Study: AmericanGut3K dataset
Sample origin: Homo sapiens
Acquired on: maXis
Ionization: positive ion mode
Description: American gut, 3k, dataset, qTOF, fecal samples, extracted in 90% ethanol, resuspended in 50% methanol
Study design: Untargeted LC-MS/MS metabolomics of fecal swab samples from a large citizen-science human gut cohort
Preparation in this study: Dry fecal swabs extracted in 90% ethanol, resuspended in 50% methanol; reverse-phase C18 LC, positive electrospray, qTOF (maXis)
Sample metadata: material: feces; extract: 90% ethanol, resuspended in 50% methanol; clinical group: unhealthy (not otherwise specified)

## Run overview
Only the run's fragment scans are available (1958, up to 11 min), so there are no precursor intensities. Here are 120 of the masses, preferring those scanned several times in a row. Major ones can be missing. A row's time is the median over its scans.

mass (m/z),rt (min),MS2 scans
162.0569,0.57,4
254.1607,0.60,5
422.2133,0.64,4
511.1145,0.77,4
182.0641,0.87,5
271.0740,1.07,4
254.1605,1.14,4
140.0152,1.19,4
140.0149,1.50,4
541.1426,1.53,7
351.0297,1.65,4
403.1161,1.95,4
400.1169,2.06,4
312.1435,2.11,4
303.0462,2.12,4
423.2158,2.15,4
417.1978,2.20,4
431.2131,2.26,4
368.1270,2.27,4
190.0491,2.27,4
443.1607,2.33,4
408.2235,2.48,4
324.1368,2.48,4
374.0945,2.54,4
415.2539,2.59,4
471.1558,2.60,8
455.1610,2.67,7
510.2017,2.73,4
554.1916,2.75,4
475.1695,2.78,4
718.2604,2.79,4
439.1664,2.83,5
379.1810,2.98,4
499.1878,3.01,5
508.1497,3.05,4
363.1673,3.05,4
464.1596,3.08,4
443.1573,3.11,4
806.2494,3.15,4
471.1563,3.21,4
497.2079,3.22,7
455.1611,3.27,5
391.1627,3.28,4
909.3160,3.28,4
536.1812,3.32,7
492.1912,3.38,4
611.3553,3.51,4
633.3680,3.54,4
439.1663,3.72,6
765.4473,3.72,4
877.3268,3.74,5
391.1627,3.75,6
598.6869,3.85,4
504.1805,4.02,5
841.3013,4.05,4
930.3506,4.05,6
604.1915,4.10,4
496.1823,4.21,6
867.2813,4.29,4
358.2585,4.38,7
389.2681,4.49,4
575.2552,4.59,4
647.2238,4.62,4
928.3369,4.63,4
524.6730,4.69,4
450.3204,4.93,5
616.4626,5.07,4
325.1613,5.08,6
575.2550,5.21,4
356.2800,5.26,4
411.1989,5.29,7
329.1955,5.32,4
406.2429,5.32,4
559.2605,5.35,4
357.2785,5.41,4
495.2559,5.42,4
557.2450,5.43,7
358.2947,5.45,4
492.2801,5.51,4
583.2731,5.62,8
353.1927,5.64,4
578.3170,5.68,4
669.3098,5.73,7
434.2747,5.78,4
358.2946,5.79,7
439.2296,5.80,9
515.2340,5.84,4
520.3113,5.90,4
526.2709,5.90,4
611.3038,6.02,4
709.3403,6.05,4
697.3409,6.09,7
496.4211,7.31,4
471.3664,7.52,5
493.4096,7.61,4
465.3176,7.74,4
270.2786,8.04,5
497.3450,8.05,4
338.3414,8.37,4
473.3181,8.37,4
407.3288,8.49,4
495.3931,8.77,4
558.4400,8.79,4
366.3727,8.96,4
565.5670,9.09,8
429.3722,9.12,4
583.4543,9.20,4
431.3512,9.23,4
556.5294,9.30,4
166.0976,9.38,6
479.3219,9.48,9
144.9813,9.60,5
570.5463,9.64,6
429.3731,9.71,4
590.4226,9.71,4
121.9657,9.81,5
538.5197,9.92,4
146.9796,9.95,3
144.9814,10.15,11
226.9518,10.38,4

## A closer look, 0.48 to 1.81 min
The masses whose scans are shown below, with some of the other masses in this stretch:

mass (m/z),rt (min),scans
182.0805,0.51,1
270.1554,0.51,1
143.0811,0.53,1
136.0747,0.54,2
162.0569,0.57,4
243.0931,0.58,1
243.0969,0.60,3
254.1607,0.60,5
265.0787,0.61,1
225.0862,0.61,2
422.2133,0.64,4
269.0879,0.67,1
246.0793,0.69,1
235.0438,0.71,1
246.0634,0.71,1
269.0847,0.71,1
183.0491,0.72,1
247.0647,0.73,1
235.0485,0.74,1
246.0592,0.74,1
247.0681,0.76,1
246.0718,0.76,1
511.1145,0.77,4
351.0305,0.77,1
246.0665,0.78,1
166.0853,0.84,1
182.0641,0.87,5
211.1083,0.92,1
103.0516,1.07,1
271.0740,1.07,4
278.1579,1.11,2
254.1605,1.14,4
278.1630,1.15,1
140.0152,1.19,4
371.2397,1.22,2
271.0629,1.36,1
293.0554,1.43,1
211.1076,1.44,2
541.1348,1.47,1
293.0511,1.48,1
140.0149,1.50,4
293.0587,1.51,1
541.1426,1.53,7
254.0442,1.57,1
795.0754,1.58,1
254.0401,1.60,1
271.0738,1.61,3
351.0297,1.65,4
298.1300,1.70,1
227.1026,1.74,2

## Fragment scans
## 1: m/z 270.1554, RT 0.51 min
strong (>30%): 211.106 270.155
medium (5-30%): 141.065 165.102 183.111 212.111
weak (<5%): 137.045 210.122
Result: Likely formula C11H19N5O3 ([M+H]+, ion C11H20N5O3+). (p = 0.96). Likely class: Carboxylic acids and derivatives.
Peak assignments: m/z 270.155 C11H20N5O3+ (precursor); m/z 211.106 C10H15N2O3+ (CH5N3 lost); m/z 165.102 C9H13N2O+; m/z 141.065 C6H9N2O2+
Structure candidates for C11H19N5O3 [M+H]+, most likely first: N=C(N)NCCCC1NC(=O)C2CC(O)CN2C1=O (in silico), p=0.15; NC(N)=NCCCC1NC2CCC(C(=O)O)N2C1=O (in silico), p=0.03; other, p=0.82

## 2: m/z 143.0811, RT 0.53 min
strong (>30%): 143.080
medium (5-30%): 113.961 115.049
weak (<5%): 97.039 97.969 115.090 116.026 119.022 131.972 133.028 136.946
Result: Likely formula C6H10N2O2 ([M+H]+, ion C6H11N2O2+). (p = 0.91).
Peak assignments: m/z 143.080 C6H11N2O2+ (precursor); m/z 115.049 C4H7N2O2+ (C2H4 lost); m/z 97.039 C4H5N2O+ (C2H6O lost)
Structure candidates for C6H10N2O2 [M+H]+, most likely first: 1-ethylpiperazine-2,3-dione, CCN1CCNC(=O)C1=O, p=0.13; other, p=0.87

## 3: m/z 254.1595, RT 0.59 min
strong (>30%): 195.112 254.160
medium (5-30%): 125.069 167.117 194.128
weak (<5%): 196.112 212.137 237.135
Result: [M+H]+ of C11H19N5O2; a weak lead is Verpacamide A, NC(N)=NCCCC1NC(=O)C2CCCN2C1=O or something close to it. (p = 0.59).
Peak assignments: m/z 254.160 C11H20N5O2+ (precursor); m/z 237.135 C11H17N4O2+ (NH3 lost); m/z 195.112 C10H15N2O2+ (CH5N3 lost); m/z 194.128 C10H16N3O+ (CH4N2O lost); m/z 167.117 C9H15N2O+ (C2H5N3O lost)

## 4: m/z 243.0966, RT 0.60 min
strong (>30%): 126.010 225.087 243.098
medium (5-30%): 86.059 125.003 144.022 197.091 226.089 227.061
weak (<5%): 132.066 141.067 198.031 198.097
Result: Likely formula C10H14N2O5 ([M+H]+, ion C10H15N2O5+). (p = 0.93). Likely class: Carboxylic acids and derivatives.
Peak assignments: m/z 243.098 C10H15N2O5+ (precursor); m/z 225.087 C10H13N2O4+ (H2O lost); m/z 197.091 C9H13N2O3+ (CH2O2 lost); m/z 86.059 C4H8NO+
Structure candidates for C10H14N2O5 [M+H]+, most likely first: O=C(O)CCC1NC(=O)C2CC(O)CN2C1=O (in silico), p=0.21; other, p=0.79

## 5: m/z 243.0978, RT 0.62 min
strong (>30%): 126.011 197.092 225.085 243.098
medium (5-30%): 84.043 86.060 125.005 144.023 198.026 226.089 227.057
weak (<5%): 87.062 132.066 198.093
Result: Likely formula C10H14N2O5 ([M+H]+, ion C10H15N2O5+). (p = 0.96). Likely class: Carboxylic acids and derivatives.
Peak assignments: m/z 243.098 C10H15N2O5+ (precursor); m/z 225.085 C10H13N2O4+ (H2O lost); m/z 197.092 C9H13N2O3+ (CH2O2 lost); m/z 86.060 C4H8NO+; m/z 84.043 C4H6NO+
Structure candidates for C10H14N2O5 [M+H]+, most likely first: O=C(O)CCC1NC(=O)C2CC(O)CN2C1=O (in silico), p=0.15; other, p=0.85

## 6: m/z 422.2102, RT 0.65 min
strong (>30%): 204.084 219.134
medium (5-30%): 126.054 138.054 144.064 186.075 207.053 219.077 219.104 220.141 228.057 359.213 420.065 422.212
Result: Formula candidates: C21H32N3O4S+ 0.12. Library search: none.

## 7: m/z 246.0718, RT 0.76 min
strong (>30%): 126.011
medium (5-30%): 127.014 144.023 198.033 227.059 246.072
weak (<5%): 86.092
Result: Reads as iron adduct ion (FeC10H22OS+). (p = 0.53)

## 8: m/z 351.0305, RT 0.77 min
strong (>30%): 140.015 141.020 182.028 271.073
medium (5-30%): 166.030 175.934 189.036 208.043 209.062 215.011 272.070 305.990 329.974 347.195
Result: Likely formula C11H14N2O7S2 ([M+H]+, ion C11H15N2O7S2+). (p = 0.93).
Peak assignments: m/z 271.073 C11H15N2O4S+ (SO3 lost); m/z 215.011 C7H7N2O4S+; m/z 208.043 C10H10NO2S+; m/z 189.036 C11H9OS+; m/z 182.028 C8H8NO2S+
Structure candidates for C11H14N2O7S2 [M+H]+, most likely first: CC(=O)Nc1ccc(OS(=O)(=O)O)c(SCC(N)C(=O)O)c1 (in silico), p=0.20; other, p=0.80

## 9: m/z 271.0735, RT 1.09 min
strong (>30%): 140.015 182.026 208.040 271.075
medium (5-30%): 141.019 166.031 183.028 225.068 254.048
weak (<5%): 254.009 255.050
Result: Best ion formula, uncertain: C11H15N2O4S+. The call may need more than this one scan.

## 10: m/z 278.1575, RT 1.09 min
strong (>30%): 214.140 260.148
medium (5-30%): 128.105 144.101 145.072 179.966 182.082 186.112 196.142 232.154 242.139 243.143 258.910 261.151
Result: Best ion formula, uncertain: C10H25NNaO6+. Another ion of the same compound would help confirm this.

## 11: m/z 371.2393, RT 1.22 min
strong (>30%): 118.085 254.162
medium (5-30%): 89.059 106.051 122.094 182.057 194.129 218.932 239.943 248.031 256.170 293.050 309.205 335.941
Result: By mass alone: 118.085 C5H12NO2+, 106.051 C3H8NO3+, 89.059 C4H9O2+. Formula: undetermined. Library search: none.

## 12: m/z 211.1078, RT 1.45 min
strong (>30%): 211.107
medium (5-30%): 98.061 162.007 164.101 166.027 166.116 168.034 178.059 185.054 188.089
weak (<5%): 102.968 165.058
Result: Best ion formula, uncertain: C10H15N2O3+. This scan alone may not settle the call.

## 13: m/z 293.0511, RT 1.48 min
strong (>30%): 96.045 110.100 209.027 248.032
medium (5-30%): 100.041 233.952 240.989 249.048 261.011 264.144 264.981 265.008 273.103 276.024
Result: Mass differences fit NH3 to 276.024. By mass alone: 96.045 C5H6NO+. Formula: undetermined. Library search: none.

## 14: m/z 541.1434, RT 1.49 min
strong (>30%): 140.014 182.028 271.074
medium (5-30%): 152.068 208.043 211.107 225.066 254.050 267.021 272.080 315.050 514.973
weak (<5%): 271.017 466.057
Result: The ion is C22H29N4O8S2+. (p = 0.99). Likely class: Carboxylic acids and derivatives.
Peak assignments: m/z 211.107 C10H15N2O3+

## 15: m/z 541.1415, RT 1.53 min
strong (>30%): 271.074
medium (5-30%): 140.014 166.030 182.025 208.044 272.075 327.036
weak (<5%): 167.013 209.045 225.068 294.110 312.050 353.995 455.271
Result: The ion is C22H29N4O8S2+. This scan alone may not settle the call. (p = 0.96).
Peak assignments: m/z 327.036 C14H15O5S2+; m/z 182.025 C6H6N4OS+•; m/z 166.030 C6H6N4S+•

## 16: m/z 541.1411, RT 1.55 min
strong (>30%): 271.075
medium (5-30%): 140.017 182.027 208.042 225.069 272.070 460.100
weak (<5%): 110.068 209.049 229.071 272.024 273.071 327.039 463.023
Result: The ion is C22H29N4O8S2+. This scan alone may not settle the call. (p = 0.97).
Peak assignments: m/z 460.100 C21H22N3O5S2+; m/z 327.039 C11H11N4O6S+; m/z 272.024 C7H14NO6S2+; m/z 209.049 C8H9N4OS+; m/z 208.042 C10H10NO2S+; m/z 182.027 C8H8NO2S+; m/z 140.017 C6H6NOS+

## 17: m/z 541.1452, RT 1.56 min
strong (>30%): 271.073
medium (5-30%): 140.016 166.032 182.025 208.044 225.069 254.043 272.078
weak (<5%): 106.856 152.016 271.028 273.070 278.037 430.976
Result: Best ion formula, uncertain: C22H29N4O8S2+. This scan alone may not settle the call. (p = 0.84).
Peak assignments: m/z 208.044 C6H10NO7+; m/z 166.032 C8H8NOS+; m/z 140.016 C6H6NOS+

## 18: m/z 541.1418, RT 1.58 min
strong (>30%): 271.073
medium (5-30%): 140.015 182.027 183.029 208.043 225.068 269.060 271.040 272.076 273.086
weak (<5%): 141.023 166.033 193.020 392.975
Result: The ion is C22H29N4O8S2+. This scan alone may not settle the call. (p = 0.97).
Peak assignments: m/z 225.068 C10H13N2O2S+; m/z 208.043 C10H10NO2S+; m/z 182.027 C8H8NO2S+; m/z 141.023 C4H5N4S+; m/z 140.015 C6H6NOS+

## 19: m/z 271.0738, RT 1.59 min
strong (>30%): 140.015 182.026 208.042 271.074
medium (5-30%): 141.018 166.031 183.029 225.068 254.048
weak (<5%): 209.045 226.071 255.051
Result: Likely 3-(Cystein-S-yl)paracetamol, CC(=O)Nc1ccc(O)c(SCC(N)C(=O)O)c1 (C11H14N2O4S, [M+H]+). (p = 0.76). Likely class: Carboxylic acids and derivatives.
Peak assignments: m/z 271.074 C11H15N2O4S+ (precursor); m/z 254.048 C11H12NO4S+ (NH3 lost); m/z 225.068 C10H13N2O2S+ (CH2O2 lost); m/z 208.042 C10H10NO2S+ (CH5NO2 lost); m/z 182.026 C8H8NO2S+ (*Sc1cc(NC(C)=O)ccc1O); m/z 166.031 C8H8NOS+; m/z 140.015 C6H6NOS+
Structure candidates for C11H14N2O4S [M+H]+, most likely first: 3-(Cystein-S-yl)paracetamol, CC(=O)Nc1ccc(O)c(SCC(N)C(=O)O)c1, p=0.76; other, p=0.24

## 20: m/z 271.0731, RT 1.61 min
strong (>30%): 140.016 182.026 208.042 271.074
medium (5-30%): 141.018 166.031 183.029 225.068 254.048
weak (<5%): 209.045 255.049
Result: Likely 3-(Cystein-S-yl)paracetamol, CC(=O)Nc1ccc(O)c(SCC(N)C(=O)O)c1 (C11H14N2O4S, [M+H]+). (p = 0.76). Likely class: Carboxylic acids and derivatives.
Peak assignments: m/z 271.074 C11H15N2O4S+ (precursor); m/z 254.048 C11H12NO4S+ (NH3 lost); m/z 225.068 C10H13N2O2S+ (CH2O2 lost); m/z 208.042 C10H10NO2S+ (CH5NO2 lost); m/z 182.026 C8H8NO2S+ (*Sc1cc(NC(C)=O)ccc1O); m/z 166.031 C8H8NOS+; m/z 140.016 C6H6NOS+
Structure candidates for C11H14N2O4S [M+H]+, most likely first: 3-(Cystein-S-yl)paracetamol, CC(=O)Nc1ccc(O)c(SCC(N)C(=O)O)c1, p=0.76; other, p=0.24

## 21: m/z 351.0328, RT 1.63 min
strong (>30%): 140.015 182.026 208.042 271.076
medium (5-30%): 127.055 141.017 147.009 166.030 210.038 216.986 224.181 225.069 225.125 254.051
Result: Likely formula C11H14N2O7S2 ([M+H]+, ion C11H15N2O7S2+). (p = 0.96).
Peak assignments: m/z 271.076 C11H15N2O4S+ (SO3 lost); m/z 225.069 C10H13N2O2S+; m/z 208.042 C10H10NO2S+; m/z 182.026 C8H8NO2S+; m/z 140.015 C6H6NOS+; m/z 127.055 C10H7+
Structure candidates for C11H14N2O7S2 [M+H]+, most likely first: CC(=O)Nc1ccc(OS(=O)(=O)O)c(SCC(N)C(=O)O)c1 (in silico), p=0.20; other, p=0.80

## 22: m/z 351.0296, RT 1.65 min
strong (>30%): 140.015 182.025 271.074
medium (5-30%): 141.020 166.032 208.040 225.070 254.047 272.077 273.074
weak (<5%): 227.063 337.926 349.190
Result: Likely formula C11H14N2O7S2 ([M+H]+, ion C11H15N2O7S2+). (p = 0.97). Likely class: Carboxylic acids and derivatives.
Peak assignments: m/z 271.074 C11H15N2O4S+ (SO3 lost); m/z 254.047 C11H12NO4S+ (H3NO3S lost); m/z 166.032 C8H8NOS+
Structure candidates for C11H14N2O7S2 [M+H]+, most likely first: CC(=O)Nc1ccc(OS(=O)(=O)O)c(SCC(N)C(=O)O)c1 (in silico), p=0.20; other, p=0.80

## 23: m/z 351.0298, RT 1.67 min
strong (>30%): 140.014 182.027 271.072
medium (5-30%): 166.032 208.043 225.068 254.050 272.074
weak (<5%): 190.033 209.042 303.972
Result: Likely formula C11H14N2O7S2 ([M+H]+, ion C11H15N2O7S2+). (p = 0.97). Likely class: Carboxylic acids and derivatives.
Peak assignments: m/z 271.072 C11H15N2O4S+ (SO3 lost); m/z 225.068 C10H13N2O2S+; m/z 208.043 C10H10NO2S+; m/z 182.027 C8H8NO2S+; m/z 166.032 C8H8NOS+
Structure candidates for C11H14N2O7S2 [M+H]+, most likely first: CC(=O)Nc1ccc(OS(=O)(=O)O)c(SCC(N)C(=O)O)c1 (in silico), p=0.20; other, p=0.80

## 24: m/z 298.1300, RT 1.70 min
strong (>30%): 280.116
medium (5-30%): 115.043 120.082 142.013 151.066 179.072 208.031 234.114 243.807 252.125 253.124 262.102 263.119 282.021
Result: Best ion formula, uncertain: C14H20NO6+. This scan alone may not settle the call. (p = 0.73).
Peak assignments: m/z 280.116 C14H18NO5+ (H2O lost); m/z 179.072 C13H9N+•; m/z 142.013 C5H4NO4+

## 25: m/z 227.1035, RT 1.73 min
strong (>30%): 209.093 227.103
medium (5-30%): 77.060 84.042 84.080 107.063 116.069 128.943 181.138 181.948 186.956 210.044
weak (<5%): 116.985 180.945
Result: Likely formula C10H14N2O4 ([M+H]+, ion C10H15N2O4+). (p = 0.76).
Peak assignments: m/z 227.103 C10H15N2O4+ (precursor); m/z 209.093 C10H13N2O3+ (H2O lost); m/z 84.080 C5H10N+; m/z 77.060 C3H9O2+
Structure candidates for C10H14N2O4 [M+H]+, most likely first: PyroGlu-Pro, O=C1CCC(C(=O)N2CCCC2C(=O)O)N1, p=0.18; other, p=0.82

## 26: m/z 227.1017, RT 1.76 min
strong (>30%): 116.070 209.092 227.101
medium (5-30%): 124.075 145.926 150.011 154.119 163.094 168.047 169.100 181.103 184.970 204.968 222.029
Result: Likely formula C10H14N2O4 ([M+H]+, ion C10H15N2O4+). This scan alone may not settle the call. (p = 0.74).
Peak assignments: m/z 227.101 C10H15N2O4+ (precursor); m/z 209.092 C10H13N2O3+ (H2O lost); m/z 124.075 C7H10NO+; m/z 116.070 C5H10NO2+

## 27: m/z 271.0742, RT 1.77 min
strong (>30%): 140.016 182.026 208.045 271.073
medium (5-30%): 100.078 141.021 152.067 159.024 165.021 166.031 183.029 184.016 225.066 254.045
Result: Best ion formula, uncertain: C11H15N2O4S+. The call may need more than this one scan. (p = 0.62).
Peak assignments: m/z 271.073 C11H15N2O4S+ (precursor); m/z 182.026 C8H8NO2S+ (C3H7NO2 lost); m/z 166.031 C8H8NOS+; m/z 165.021 C5H9O4S+; m/z 140.016 C6H6NOS+

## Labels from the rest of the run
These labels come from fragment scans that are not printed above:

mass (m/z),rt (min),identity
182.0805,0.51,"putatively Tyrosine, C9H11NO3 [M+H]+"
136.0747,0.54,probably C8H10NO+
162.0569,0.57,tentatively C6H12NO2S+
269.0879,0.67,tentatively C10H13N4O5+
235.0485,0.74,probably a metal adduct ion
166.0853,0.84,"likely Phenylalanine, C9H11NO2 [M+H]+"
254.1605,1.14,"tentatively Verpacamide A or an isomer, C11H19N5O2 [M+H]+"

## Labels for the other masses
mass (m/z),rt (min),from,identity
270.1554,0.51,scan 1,probably C11H19N5O3 [M+H]+
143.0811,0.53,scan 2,probably C6H10N2O2 [M+H]+
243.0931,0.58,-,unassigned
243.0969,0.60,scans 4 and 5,probably C10H14N2O5 [M+H]+
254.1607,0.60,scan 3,"tentatively Verpacamide A or an isomer, C11H19N5O2 [M+H]+"
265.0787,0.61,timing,probably [M+Na]+ of the molecule that gives 243.0969 (C10H14N2O5)
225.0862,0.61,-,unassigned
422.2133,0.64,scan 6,unassigned
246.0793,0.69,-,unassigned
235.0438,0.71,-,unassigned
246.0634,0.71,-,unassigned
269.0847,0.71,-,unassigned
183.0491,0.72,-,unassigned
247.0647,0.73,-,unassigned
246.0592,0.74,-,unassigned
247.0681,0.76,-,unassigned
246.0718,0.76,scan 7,probably an iron adduct ion
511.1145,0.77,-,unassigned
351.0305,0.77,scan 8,probably C11H14N2O7S2 [M+H]+
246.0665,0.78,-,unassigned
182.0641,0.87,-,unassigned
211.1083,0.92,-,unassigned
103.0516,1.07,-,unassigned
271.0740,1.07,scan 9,tentatively C11H15N2O4S+
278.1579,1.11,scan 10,tentatively C10H25NNaO6+
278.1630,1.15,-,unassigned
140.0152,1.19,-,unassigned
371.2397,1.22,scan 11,unassigned
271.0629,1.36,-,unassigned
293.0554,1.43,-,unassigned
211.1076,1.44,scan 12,tentatively C10H15N2O3+
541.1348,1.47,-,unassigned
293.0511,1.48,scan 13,unassigned
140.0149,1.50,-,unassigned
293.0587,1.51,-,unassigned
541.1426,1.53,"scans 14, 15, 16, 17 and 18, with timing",probably [2M+H]+ of the molecule that gives 271.0738 (likely 3-(Cystein-S-yl)paracetamol)
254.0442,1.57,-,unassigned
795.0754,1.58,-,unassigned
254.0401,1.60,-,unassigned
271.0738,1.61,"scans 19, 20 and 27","likely 3-(Cystein-S-yl)paracetamol, C11H14N2O4S [M+H]+"
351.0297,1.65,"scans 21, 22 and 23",probably C11H14N2O7S2 [M+H]+
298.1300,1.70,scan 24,tentatively C14H20NO6+
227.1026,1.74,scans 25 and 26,probably C10H14N2O4 [M+H]+

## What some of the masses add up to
- At 0.60 min, 2 masses probably come from one molecule, C10H14N2O5: 243.0969 [M+H]+ and 265.0787 [M+Na]+.
- At 1.61 min, 2 masses probably come from one molecule, likely 3-(Cystein-S-yl)paracetamol (C11H14N2O4S): 271.0738 [M+H]+ and 541.1426 [2M+H]+.